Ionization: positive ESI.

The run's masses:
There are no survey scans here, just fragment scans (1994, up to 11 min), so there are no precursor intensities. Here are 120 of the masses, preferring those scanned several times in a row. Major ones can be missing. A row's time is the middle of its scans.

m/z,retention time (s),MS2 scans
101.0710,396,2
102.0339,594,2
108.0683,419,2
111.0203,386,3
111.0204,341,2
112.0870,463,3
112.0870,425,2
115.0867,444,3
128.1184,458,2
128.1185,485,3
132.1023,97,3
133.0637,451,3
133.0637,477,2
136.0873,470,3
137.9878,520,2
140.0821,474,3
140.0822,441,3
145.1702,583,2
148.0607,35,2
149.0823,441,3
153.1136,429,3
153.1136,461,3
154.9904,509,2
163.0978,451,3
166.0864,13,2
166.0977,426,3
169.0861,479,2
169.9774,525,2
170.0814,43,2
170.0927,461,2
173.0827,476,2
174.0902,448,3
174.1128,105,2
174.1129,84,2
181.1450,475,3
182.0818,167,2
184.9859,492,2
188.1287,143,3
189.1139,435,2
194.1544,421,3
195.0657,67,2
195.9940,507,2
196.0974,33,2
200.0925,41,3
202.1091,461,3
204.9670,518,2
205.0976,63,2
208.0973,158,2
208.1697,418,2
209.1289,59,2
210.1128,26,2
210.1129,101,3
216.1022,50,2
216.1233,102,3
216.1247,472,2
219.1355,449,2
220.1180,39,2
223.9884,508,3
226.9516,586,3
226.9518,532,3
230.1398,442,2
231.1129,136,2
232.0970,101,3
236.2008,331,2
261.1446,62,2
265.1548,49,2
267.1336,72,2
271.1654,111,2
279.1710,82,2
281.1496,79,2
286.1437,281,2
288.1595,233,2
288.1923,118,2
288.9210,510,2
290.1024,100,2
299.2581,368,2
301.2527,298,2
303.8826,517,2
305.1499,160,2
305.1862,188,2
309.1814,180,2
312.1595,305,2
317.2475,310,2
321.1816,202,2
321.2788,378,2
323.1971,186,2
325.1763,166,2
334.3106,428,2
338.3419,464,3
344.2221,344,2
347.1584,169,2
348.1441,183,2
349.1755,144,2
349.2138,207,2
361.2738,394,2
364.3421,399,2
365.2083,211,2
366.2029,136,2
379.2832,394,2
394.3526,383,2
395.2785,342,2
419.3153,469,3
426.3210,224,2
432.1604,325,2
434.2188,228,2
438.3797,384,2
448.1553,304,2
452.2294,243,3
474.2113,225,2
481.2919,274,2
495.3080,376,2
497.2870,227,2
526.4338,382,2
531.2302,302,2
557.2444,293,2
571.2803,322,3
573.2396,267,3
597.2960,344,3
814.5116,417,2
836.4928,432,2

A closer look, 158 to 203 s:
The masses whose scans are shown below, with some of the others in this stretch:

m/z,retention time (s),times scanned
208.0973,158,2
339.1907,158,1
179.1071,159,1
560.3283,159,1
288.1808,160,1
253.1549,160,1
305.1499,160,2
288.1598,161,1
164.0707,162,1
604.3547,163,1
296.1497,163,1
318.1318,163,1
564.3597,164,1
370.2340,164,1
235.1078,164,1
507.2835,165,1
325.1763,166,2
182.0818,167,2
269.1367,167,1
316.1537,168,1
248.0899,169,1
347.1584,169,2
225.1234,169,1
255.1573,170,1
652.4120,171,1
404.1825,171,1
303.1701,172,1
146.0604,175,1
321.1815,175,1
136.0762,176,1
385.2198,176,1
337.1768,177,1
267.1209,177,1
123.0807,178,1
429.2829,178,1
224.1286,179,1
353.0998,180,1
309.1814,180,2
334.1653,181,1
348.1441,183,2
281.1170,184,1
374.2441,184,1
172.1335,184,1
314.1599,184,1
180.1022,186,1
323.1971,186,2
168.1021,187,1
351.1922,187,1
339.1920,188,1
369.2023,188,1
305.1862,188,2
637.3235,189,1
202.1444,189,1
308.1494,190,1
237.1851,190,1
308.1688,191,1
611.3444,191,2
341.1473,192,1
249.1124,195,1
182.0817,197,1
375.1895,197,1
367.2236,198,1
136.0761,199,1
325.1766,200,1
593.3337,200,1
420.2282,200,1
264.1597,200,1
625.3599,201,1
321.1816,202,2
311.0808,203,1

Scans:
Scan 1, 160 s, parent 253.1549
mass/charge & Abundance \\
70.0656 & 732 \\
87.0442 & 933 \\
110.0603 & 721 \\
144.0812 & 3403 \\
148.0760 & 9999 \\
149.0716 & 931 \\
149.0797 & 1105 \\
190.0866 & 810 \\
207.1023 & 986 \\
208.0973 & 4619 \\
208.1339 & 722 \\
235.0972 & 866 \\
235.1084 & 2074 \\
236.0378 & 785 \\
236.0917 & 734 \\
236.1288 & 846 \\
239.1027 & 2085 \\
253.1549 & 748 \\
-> Tentative composition C13H21N2O3+. This scan alone may not settle the call.
Assigned peaks: m/z 70.0656 C4H8N+; m/z 87.0442 C4H7O2+; m/z 110.0603 C6H8NO+; m/z 144.0812 C10H10N+; m/z 148.0760 C9H10NO+; m/z 149.0716 C8H9N2O+; m/z 190.0866 C11H12NO2+; m/z 207.1023 C12H15O3+ loss of CH6N2; m/z 208.0973 C11H14NO3+ loss of C2H7N; m/z 208.1339 C12H18NO2+ loss of CH3NO; m/z 236.1288 C13H18NO3+ loss of NH3; m/z 253.1549 C13H21N2O3+ precursor

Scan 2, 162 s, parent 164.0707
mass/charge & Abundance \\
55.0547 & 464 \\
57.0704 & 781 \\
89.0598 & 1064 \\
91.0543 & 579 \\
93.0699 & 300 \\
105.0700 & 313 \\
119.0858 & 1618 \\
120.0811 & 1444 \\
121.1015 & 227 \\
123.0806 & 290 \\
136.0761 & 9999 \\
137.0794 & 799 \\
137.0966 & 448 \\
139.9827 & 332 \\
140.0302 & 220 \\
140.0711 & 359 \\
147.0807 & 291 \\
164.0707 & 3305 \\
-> Ion formula C9H10NO2+; adduct and structure open.
Chance of each structure for C9H11NO3 [M+H-H2O]+: 15% Tyrosine, NC(Cc1ccc(O)cc1)C(=O)O; 85% something else
Assigned peaks: m/z 55.0547 C4H7+; m/z 91.0543 C7H7+ loss of C2H3NO2; m/z 120.0811 C8H10N+ loss of CO2; m/z 136.0761 C8H10NO+ loss of CO; m/z 164.0707 C9H10NO2+ precursor

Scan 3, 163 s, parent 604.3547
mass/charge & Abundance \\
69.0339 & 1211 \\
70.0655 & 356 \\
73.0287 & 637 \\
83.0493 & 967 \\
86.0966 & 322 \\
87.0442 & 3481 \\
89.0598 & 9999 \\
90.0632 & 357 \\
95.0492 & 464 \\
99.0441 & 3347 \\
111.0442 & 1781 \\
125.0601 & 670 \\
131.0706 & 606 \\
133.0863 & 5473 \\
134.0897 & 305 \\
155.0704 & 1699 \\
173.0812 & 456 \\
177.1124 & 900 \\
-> Likely formula C26H50O14 ([M+NH4]+, ion C26H54NO14+).
Assigned peaks: m/z 69.0339 C4H5O+; m/z 73.0287 C3H5O2+; m/z 83.0493 C5H7O+; m/z 87.0442 C4H7O2+; m/z 89.0598 C4H9O2+; m/z 95.0492 C6H7O+; m/z 99.0441 C5H7O2+; m/z 111.0442 C6H7O2+; m/z 125.0601 C7H9O2+; m/z 131.0706 C6H11O3+; m/z 133.0863 C6H13O3+; m/z 155.0704 C8H11O3+; m/z 173.0812 C8H13O4+; m/z 177.1124 C8H17O4+

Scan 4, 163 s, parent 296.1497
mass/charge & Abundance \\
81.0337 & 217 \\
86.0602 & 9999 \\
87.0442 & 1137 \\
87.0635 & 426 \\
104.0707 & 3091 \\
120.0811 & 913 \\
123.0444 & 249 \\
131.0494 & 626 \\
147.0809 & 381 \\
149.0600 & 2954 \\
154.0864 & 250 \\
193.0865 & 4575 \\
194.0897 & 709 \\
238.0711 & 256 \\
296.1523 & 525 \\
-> Likely formula C15H21NO5 ([M+H]+, ion C15H22NO5+).
Chance of each structure for C15H21NO5 [M+H]+: 13% O=C(O)CCCNC(=O)CCCCc1ccc(O)c(O)c1 (in silico); 5% O=C(O)CCCNC(=O)CCCCc1cc(O)cc(O)c1 (in silico); 82% something else
Assigned peaks: m/z 86.0602 C4H8NO+; m/z 87.0442 C4H7O2+; m/z 104.0707 C4H10NO2+; m/z 120.0811 C8H10N+; m/z 131.0494 C9H7O+; m/z 149.0600 C9H9O2+; m/z 193.0865 C11H13O3+; m/z 296.1523 C15H22NO5+ precursor

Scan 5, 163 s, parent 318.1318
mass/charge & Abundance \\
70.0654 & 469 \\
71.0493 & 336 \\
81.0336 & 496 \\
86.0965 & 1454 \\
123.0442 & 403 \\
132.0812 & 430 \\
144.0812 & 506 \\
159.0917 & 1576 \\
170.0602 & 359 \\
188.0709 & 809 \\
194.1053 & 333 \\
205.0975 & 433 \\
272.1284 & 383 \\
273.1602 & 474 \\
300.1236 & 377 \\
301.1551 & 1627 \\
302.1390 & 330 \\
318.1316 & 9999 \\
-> Appears at about the same time as scan 4, and together they fit one molecule, C15H21NO5, as [M+H]+ there and [M+Na]+ here. That would make the ion C15H21NNaO5+.
Assigned peaks: m/z 70.0654 C4H8N+; m/z 71.0493 C4H7O+; m/z 81.0336 C5H5O+; m/z 86.0965 C5H12N+; m/z 123.0442 C7H7O2+; m/z 132.0812 C9H10N+; m/z 144.0812 C10H10N+; m/z 170.0602 C11H8NO+; m/z 188.0709 C11H10NO2+; m/z 318.1316 C15H21NNaO5+ precursor

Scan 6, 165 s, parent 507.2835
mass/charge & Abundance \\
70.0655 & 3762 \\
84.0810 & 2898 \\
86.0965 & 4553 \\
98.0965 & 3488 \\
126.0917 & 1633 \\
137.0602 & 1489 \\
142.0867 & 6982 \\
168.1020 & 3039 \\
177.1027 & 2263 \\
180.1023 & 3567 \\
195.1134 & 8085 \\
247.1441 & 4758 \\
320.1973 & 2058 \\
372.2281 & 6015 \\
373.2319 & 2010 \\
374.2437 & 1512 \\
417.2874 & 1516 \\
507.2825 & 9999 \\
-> By mass alone: 142.0867 C7H12NO2+, 137.0602 C8H9O2+, 126.0917 C7H12NO+, 98.0965 C6H12N+, 86.0965 C5H12N+, 84.0810 C5H10N+, 70.0655 C4H8N+. Commonly read as 86.0965 (leucine or isoleucine immonium), 84.0810 (lysine or pipecolate immonium), 70.0655 (proline immonium), though other structures fit.

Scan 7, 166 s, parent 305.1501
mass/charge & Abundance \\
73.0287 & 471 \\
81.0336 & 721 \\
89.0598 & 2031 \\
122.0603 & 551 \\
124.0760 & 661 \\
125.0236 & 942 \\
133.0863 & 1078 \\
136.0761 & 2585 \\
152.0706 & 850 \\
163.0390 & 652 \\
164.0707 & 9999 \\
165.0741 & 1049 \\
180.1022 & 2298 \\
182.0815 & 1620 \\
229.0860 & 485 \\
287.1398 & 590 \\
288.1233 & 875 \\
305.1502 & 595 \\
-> Ion formula C16H21N2O4+; adduct and structure open.
Assigned peaks: m/z 73.0287 C3H5O2+; m/z 81.0336 C5H5O+; m/z 122.0603 C7H8NO+; m/z 124.0760 C7H10NO+; m/z 125.0236 C6H5O3+; m/z 136.0761 C8H10NO+; m/z 152.0706 C8H10NO2+; m/z 163.0390 C9H7O3+; m/z 164.0707 C9H10NO2+; m/z 180.1022 C10H14NO2+; m/z 182.0815 C9H12NO3+; m/z 229.0860 C14H13O3+ loss of C2H8N2O; m/z 287.1398 C16H19N2O3+ loss of H2O; m/z 288.1233 C16H18NO4+ loss of NH3; m/z 305.1502 C16H21N2O4+ precursor

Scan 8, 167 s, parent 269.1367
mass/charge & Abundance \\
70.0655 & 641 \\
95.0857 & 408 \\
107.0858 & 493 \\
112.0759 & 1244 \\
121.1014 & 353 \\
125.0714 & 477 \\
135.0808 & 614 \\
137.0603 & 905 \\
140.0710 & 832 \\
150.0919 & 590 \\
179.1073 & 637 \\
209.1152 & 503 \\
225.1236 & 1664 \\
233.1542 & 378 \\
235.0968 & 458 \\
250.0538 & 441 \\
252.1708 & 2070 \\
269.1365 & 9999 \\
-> Precursor loses C2H4O2 to 209.1152. By mass alone: 150.0919 C9H12NO+, 125.0714 C6H9N2O+, 121.1014 C9H13+, 112.0759 C6H10NO+, 107.0858 C8H11+, 95.0857 C7H11+, 70.0655 C4H8N+. Commonly read as 70.0655 (proline immonium), though other structures fit.

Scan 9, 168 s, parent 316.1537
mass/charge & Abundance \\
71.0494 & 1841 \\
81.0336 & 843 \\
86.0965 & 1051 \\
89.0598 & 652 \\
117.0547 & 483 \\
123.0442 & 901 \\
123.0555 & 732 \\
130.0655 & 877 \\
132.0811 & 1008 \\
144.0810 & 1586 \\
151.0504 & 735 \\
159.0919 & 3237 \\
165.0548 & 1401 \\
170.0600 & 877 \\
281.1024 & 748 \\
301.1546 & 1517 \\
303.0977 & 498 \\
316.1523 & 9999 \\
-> By mass alone: 159.0919 C10H11N2+, 144.0810 C10H10N+, 132.0811 C9H10N+, 130.0655 C9H8N+, 123.0555 C6H7N2O+, 123.0442 C7H7O2+, 117.0547 C5H9O3+, 89.0598 C4H9O2+, 86.0965 C5H12N+, 81.0336 C5H5O+, 71.0494 C4H7O+. Commonly read as 159.0919 (tryptophan immonium), 130.0655 (indole methylene), 89.0598 (polyethylene glycol unit), though other structures fit.

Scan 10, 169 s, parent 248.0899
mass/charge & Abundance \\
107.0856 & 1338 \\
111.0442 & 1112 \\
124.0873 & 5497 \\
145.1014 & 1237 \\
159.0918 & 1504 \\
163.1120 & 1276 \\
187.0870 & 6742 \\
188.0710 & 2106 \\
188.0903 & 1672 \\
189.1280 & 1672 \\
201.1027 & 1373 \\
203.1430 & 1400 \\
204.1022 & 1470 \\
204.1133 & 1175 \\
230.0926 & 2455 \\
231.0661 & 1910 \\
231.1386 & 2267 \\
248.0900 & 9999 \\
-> Ion formula C11H15NNaO4+; adduct and structure open. This ion alone may not settle the call.

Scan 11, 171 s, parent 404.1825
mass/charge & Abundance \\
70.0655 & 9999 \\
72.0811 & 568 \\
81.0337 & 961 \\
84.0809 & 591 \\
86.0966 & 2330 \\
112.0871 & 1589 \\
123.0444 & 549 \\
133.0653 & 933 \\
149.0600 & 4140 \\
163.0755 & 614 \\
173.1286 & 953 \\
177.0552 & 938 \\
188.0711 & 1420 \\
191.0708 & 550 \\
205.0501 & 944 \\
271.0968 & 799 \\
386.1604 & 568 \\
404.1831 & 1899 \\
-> Tentative formulas, best first: C20H26N3O6+ 0.12. By mass alone: 173.1286 C8H17N2O2+, 123.0444 C7H7O2+, 112.0871 C5H10N3+, 86.0966 C5H12N+, 84.0809 C5H10N+, 81.0337 C5H5O+, 72.0811 C4H10N+, 70.0655 C4H8N+. Commonly read as 86.0966 (leucine or isoleucine immonium), 70.0655 (proline immonium), though other structures fit.

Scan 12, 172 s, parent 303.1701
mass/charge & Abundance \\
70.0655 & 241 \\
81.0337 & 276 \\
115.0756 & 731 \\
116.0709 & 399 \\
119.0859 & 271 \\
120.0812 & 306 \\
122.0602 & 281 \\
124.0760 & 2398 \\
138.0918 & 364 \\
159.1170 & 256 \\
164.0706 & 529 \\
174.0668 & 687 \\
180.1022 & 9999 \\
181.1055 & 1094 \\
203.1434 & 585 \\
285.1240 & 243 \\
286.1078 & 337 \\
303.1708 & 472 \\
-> Tentative composition C17H23N2O3+.
Assigned peaks: m/z 115.0756 C6H11O2+; m/z 124.0760 C7H10NO+; m/z 164.0706 C9H10NO2+; m/z 180.1022 C10H14NO2+; m/z 203.1434 C14H19O+; m/z 303.1708 C17H23N2O3+ precursor

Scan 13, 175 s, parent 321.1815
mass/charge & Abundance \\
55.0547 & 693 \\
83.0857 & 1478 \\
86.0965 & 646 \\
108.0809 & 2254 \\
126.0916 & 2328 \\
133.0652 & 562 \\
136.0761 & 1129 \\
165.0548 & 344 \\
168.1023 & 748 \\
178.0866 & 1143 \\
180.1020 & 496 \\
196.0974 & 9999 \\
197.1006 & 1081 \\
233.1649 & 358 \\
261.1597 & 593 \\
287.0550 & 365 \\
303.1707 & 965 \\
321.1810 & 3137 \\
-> Tentative composition C17H25N2O4+.
Assigned peaks: m/z 55.0547 C4H7+; m/z 83.0857 C6H11+; m/z 86.0965 C5H12N+; m/z 108.0809 C7H10N+; m/z 126.0916 C7H12NO+; m/z 133.0652 C9H9O+; m/z 136.0761 C8H10NO+; m/z 168.1023 C9H14NO2+; m/z 178.0866 C10H12NO2+; m/z 180.1020 C10H14NO2+; m/z 196.0974 C10H14NO3+; m/z 261.1597 C15H21N2O2+ loss of C2H4O2; m/z 303.1707 C17H23N2O3+ loss of H2O; m/z 321.1810 C17H25N2O4+ precursor

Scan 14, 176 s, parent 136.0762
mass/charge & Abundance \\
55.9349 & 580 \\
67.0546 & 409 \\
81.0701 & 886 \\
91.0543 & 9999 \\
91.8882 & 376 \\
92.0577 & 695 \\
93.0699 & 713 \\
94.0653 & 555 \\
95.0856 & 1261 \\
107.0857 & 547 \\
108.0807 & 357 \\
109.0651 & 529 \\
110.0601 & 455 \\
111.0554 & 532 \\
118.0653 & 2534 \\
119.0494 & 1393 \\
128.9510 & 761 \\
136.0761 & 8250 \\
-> Ion formula C8H10NO+; adduct and structure open.
Assigned peaks: m/z 67.0546 C5H7+ loss of C3H3NO; m/z 81.0701 C6H9+ loss of C2HNO; m/z 91.0543 C7H7+ loss of CH3NO; m/z 93.0699 C7H9+ loss of HNCO; m/z 94.0653 C6H8N+ loss of C2H2O; m/z 109.0651 C7H9O+ loss of HCN; m/z 110.0601 C6H8NO+ loss of C2H2; m/z 118.0653 C8H8N+ loss of H2O; m/z 119.0494 C8H7O+ loss of NH3; m/z 136.0761 C8H10NO+ precursor

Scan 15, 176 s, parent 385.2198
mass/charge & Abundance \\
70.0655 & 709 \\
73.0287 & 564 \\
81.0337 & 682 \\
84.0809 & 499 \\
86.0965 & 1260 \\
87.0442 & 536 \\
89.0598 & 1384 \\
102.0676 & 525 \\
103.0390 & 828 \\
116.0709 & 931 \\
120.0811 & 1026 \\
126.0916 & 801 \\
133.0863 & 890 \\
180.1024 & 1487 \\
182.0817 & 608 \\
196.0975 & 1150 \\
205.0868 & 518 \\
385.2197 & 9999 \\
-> By mass alone: 133.0863 C6H13O3+, 126.0916 C7H12NO+, 120.0811 C8H10N+, 116.0709 C5H10NO2+, 103.0390 C4H7O3+, 89.0598 C4H9O2+, 87.0442 C4H7O2+, 86.0965 C5H12N+, 84.0809 C5H10N+, 81.0337 C5H5O+, 73.0287 C3H5O2+, 70.0655 C4H8N+. Commonly read as 133.0863 (polyethylene glycol unit), 120.0811 (phenylalanine immonium), 89.0598 (polyethylene glycol unit), though other structures fit.

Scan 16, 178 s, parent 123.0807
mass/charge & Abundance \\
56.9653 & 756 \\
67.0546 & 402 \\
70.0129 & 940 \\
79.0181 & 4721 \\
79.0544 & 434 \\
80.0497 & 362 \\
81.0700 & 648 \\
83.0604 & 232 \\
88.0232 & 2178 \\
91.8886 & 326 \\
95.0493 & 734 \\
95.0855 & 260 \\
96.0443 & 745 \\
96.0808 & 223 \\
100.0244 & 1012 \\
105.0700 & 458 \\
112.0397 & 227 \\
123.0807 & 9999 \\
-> Likely formula C8H10O ([M+H]+, ion C8H11O+).
Assigned peaks: m/z 67.0546 C5H7+ loss of C3H4O; m/z 79.0181 C5H3O+ loss of C3H8; m/z 79.0544 C6H7+ loss of C2H4O; m/z 81.0700 C6H9+ loss of C2H2O; m/z 95.0493 C6H7O+ loss of C2H4; m/z 95.0855 C7H11+ loss of CO; m/z 105.0700 C8H9+ loss of H2O; m/z 123.0807 C8H11O+ precursor

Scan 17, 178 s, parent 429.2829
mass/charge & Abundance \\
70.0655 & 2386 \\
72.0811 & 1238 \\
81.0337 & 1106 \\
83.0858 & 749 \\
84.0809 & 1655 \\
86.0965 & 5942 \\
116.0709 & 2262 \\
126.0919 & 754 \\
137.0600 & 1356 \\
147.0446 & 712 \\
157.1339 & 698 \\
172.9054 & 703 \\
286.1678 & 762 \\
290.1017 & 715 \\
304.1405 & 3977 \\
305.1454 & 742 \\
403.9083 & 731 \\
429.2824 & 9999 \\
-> By mass alone: 157.1339 C8H17N2O+, 126.0919 C7H12NO+, 116.0709 C5H10NO2+, 86.0965 C5H12N+, 84.0809 C5H10N+, 83.0858 C6H11+, 81.0337 C5H5O+, 72.0811 C4H10N+, 70.0655 C4H8N+. Commonly read as 86.0965 (leucine or isoleucine immonium), 84.0809 (lysine or pipecolate immonium), 70.0655 (proline immonium), though other structures fit.

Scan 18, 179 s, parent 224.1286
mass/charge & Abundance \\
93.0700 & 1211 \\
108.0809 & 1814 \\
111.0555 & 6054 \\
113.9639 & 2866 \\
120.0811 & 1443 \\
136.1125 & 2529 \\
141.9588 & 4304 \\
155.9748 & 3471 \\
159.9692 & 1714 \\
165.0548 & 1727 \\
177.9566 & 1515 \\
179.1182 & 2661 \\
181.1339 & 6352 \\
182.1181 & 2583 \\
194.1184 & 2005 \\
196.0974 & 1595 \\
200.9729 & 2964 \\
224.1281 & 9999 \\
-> Tentative composition C12H18NO3+. This scan alone may not settle the call. Some main peaks are unassigned, so the spectrum may be mixed.

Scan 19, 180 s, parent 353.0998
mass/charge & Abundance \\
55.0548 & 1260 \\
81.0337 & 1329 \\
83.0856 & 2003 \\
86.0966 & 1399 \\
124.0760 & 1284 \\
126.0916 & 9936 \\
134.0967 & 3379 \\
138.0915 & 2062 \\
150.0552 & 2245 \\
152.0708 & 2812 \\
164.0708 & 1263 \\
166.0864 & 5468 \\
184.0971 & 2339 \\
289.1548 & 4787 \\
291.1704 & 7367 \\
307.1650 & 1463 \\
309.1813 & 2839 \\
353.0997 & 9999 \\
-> By mass alone: 152.0708 C8H10NO2+, 138.0915 C8H12NO+, 134.0967 C9H12N+, 126.0916 C7H12NO+, 124.0760 C7H10NO+, 86.0966 C5H12N+, 83.0856 C6H11+, 81.0337 C5H5O+, 55.0548 C4H7+.

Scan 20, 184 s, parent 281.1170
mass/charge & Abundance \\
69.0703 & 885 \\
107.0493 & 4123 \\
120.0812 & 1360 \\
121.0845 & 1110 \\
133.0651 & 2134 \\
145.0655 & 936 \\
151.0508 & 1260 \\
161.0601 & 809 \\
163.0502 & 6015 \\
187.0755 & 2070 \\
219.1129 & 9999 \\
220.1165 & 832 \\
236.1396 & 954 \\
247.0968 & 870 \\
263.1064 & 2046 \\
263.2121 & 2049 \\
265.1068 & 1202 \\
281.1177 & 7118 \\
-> Precursor loses H2O to 263.1064. By mass alone: 120.0812 C8H10N+, 107.0493 C7H7O+, 69.0703 C5H9+.

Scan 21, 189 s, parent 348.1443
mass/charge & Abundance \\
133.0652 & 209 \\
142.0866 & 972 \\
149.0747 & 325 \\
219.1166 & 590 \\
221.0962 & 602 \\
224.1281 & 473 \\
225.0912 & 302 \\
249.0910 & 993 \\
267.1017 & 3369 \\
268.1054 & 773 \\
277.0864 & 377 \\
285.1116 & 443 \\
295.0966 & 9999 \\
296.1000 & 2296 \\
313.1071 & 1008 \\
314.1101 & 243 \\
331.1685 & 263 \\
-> Likely formula C18H18O6 ([M+NH4]+, ion C18H22NO6+).
Chance of each structure for C18H18O6 [M+NH4]+: 21% O=C(O)CCc1ccc(O)c(-c2cc(CCC(=O)O)ccc2O)c1; 5% 2,2-bis(3-hydroxyphenyl)hexanedioic acid, O=C(O)CCCC(C(=O)O)(c1cccc(O)c1)c1cccc(O)c1; 74% something else
Assigned peaks: m/z 219.1166 C17H15+; m/z 221.0962 C16H13O+; m/z 224.1281 C12H18NO3+; m/z 249.0910 C17H13O2+; m/z 267.1017 C17H15O3+; m/z 285.1116 C17H17O4+ loss of CH5NO2; m/z 295.0966 C18H15O4+ loss of 2 H2O + NH3; m/z 313.1071 C18H17O5+ loss of H2O + NH3

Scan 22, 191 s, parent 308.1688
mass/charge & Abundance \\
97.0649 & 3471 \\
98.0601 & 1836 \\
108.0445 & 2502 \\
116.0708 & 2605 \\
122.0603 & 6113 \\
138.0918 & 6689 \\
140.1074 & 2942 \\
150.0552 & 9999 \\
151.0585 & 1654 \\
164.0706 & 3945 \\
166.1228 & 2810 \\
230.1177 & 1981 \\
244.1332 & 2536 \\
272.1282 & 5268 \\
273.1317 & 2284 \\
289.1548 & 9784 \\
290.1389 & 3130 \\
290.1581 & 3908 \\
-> Tentative composition C16H23N2O4+. The selected precursor is its M+1 isotope peak.

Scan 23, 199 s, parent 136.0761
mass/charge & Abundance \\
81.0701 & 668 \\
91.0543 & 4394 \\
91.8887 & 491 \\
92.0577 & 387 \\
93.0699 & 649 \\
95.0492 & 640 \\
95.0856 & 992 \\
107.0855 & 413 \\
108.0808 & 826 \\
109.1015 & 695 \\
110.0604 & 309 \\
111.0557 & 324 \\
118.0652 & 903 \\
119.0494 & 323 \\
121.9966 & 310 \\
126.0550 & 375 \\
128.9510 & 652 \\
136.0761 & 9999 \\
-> Ion formula C8H10NO+; adduct and structure open.
Assigned peaks: m/z 81.0701 C6H9+ loss of C2HNO; m/z 91.0543 C7H7+ loss of CH3NO; m/z 93.0699 C7H9+ loss of HNCO; m/z 95.0492 C6H7O+ loss of C2H3N; m/z 108.0808 C7H10N+ loss of CO; m/z 110.0604 C6H8NO+ loss of C2H2; m/z 118.0652 C8H8N+ loss of H2O; m/z 119.0494 C8H7O+ loss of NH3; m/z 136.0761 C8H10NO+ precursor

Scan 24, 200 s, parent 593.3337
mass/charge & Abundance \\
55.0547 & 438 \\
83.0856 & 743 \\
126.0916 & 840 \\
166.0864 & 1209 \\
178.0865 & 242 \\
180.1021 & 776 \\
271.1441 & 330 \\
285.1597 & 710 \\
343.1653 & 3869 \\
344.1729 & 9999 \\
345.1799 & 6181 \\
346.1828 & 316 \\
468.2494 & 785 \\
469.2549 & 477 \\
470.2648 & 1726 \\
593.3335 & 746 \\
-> Likely formula C33H44N4O6 ([M+H]+, ion C33H45N4O6+).
Chance of each structure for C33H44N4O6 [M+H]+: 16% CCC1=C(C)C(Cc2[nH]c(C=C3N=C(CC4NC(=O)C(C)C4CC)C(C)=C3CCC(=O)O)c(CCC(=O)O)c2C)NC1=O (in silico); 84% something else
Assigned peaks: m/z 55.0547 C4H7+; m/z 83.0856 C6H11+; m/z 126.0916 C7H12NO+; m/z 166.0864 C9H12NO2+; m/z 180.1021 C10H14NO2+; m/z 285.1597 C17H21N2O2+; m/z 343.1653 C19H23N2O4+; m/z 344.1729 C19H24N2O4+•; m/z 468.2494 C26H34N3O5+; m/z 470.2648 C26H36N3O5+; m/z 593.3335 C33H45N4O6+ precursor

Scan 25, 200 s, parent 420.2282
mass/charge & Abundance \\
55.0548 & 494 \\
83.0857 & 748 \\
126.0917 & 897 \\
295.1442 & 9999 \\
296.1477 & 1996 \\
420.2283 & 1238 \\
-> Likely formula C25H29N3O3 ([M+H]+, ion C25H30N3O3+).
Assigned peaks: m/z 55.0548 C4H7+; m/z 83.0857 C6H11+; m/z 126.0917 C7H12NO+; m/z 295.1442 C18H19N2O2+; m/z 420.2283 C25H30N3O3+ precursor

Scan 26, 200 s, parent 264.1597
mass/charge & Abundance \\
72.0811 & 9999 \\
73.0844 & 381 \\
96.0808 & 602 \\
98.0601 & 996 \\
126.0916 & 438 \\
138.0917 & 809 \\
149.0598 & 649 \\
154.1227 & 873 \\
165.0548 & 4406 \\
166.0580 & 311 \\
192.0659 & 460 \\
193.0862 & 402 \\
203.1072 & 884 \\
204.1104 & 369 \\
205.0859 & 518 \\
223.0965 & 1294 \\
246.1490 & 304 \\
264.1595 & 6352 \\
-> Ion formula C15H22NO3+; adduct and structure open.
Assigned peaks: m/z 72.0811 C4H10N+; m/z 96.0808 C6H10N+; m/z 98.0601 C5H8NO+; m/z 126.0916 C7H12NO+; m/z 138.0917 C8H12NO+; m/z 149.0598 C9H9O2+; m/z 154.1227 C9H16NO+; m/z 165.0548 C9H9O3+ loss of C6H13N; m/z 192.0659 C10H10NO3+ loss of C5H12; m/z 193.0862 C11H13O3+ loss of C4H9N; m/z 203.1072 C13H15O2+ loss of C2H7NO; m/z 205.0859 C12H13O3+ loss of C3H9N; m/z 264.1595 C15H22NO3+ precursor

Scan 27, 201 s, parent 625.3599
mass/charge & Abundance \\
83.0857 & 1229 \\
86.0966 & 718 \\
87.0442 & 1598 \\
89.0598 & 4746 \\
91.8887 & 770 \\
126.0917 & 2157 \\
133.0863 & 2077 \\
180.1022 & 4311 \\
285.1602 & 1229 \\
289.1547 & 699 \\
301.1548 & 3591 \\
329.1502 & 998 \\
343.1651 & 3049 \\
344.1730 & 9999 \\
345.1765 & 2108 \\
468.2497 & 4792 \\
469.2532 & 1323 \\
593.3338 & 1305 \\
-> Likely formula C34H48N4O7 ([M+H]+, ion C34H49N4O7+). Likely class: Tetrapyrroles and derivatives. This scan alone may not settle the call.
Assigned peaks: m/z 83.0857 C6H11+; m/z 86.0966 C5H12N+; m/z 87.0442 C4H7O2+; m/z 126.0917 C7H12NO+; m/z 180.1022 C10H14NO2+; m/z 285.1602 C17H21N2O2+; m/z 289.1547 C16H21N2O3+; m/z 301.1548 C17H21N2O3+; m/z 329.1502 C18H21N2O4+; m/z 343.1651 C19H23N2O4+; m/z 344.1730 C19H24N2O4+•; m/z 468.2497 C26H34N3O5+; m/z 593.3338 C33H45N4O6+ loss of CH4O

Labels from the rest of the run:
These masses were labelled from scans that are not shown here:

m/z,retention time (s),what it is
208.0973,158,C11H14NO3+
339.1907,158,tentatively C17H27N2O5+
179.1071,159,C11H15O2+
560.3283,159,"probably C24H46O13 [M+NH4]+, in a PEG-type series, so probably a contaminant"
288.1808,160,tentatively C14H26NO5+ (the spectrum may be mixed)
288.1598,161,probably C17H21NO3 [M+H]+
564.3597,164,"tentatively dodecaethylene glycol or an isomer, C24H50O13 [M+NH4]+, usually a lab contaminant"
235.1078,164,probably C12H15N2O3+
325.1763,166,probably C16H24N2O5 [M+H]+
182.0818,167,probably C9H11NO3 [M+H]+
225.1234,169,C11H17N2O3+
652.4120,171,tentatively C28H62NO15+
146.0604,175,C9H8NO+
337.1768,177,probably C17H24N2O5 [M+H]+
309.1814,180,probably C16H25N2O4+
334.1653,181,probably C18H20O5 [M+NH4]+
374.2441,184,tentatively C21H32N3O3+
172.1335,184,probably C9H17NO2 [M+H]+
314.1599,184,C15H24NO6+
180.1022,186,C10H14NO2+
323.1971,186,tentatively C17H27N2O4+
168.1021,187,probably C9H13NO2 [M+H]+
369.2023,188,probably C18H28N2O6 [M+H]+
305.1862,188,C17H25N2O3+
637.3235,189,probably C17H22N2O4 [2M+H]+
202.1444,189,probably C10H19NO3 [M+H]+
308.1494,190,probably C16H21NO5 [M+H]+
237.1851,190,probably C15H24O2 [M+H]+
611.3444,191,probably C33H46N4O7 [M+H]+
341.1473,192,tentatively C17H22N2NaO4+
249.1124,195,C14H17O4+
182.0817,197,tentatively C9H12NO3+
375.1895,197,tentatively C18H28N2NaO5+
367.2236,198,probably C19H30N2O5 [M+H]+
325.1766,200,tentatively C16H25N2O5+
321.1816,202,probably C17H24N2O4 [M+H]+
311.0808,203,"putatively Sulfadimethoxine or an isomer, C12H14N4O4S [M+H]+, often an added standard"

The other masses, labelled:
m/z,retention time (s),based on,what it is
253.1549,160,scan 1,tentatively C13H21N2O3+
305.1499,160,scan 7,C16H21N2O4+
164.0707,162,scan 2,C9H10NO2+
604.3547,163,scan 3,"probably C26H50O14 [M+NH4]+, in a PEG-type series, so probably a contaminant"
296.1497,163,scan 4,probably C15H21NO5 [M+H]+
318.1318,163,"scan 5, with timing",probably [M+Na]+ of the molecule that gives 296.1497 (C15H21NO5)
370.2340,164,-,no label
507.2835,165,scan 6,no label
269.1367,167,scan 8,no label
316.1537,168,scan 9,no label
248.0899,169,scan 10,probably C11H15NNaO4+
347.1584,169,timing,probably [M+Na]+ of the molecule that gives 325.1763 (C16H24N2O5)
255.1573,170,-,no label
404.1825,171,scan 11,no label
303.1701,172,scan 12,tentatively C17H23N2O3+
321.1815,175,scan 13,tentatively C17H25N2O4+
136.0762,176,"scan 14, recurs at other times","C8H10NO+ (perhaps background, or a peak's tail)"
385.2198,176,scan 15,no label
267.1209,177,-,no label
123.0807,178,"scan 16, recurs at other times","probably C8H10O [M+H]+ (perhaps background, or a peak's tail)"
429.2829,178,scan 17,no label
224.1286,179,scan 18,tentatively C12H18NO3+ (the spectrum may be mixed)
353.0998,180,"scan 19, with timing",probably [M+Na]+ of the molecule that gives 348.1441 (C18H18O6)
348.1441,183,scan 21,probably C18H18O6 [M+NH4]+
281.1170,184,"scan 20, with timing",probably [M+H-2H2O]+ of the molecule that gives 334.1653 (C18H20O5)
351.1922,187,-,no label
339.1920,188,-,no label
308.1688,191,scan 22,perhaps an isotope peak of C16H23N2O4+
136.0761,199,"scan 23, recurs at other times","C8H10NO+ (perhaps background, or a peak's tail)"
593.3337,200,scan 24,probably C33H44N4O6 [M+H]+
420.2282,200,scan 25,probably C25H29N3O3 [M+H]+
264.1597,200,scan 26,C15H22NO3+
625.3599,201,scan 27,probably C34H48N4O7 [M+H]+

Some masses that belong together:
- At 163 s, 2 masses probably come from one molecule, C15H21NO5: 296.1497 [M+H]+ and 318.1318 [M+Na]+.
- At 166 s, 2 masses probably come from one molecule, C16H24N2O5: 325.1763 [M+H]+ and 347.1584 [M+Na]+.
- At 181 s, 2 masses probably come from one molecule, C18H20O5: 334.1653 [M+NH4]+ and 281.1170 [M+H-2H2O]+.
- At 183 s, 2 masses probably come from one molecule, C18H18O6: 348.1441 [M+NH4]+ and 353.0998 [M+Na]+.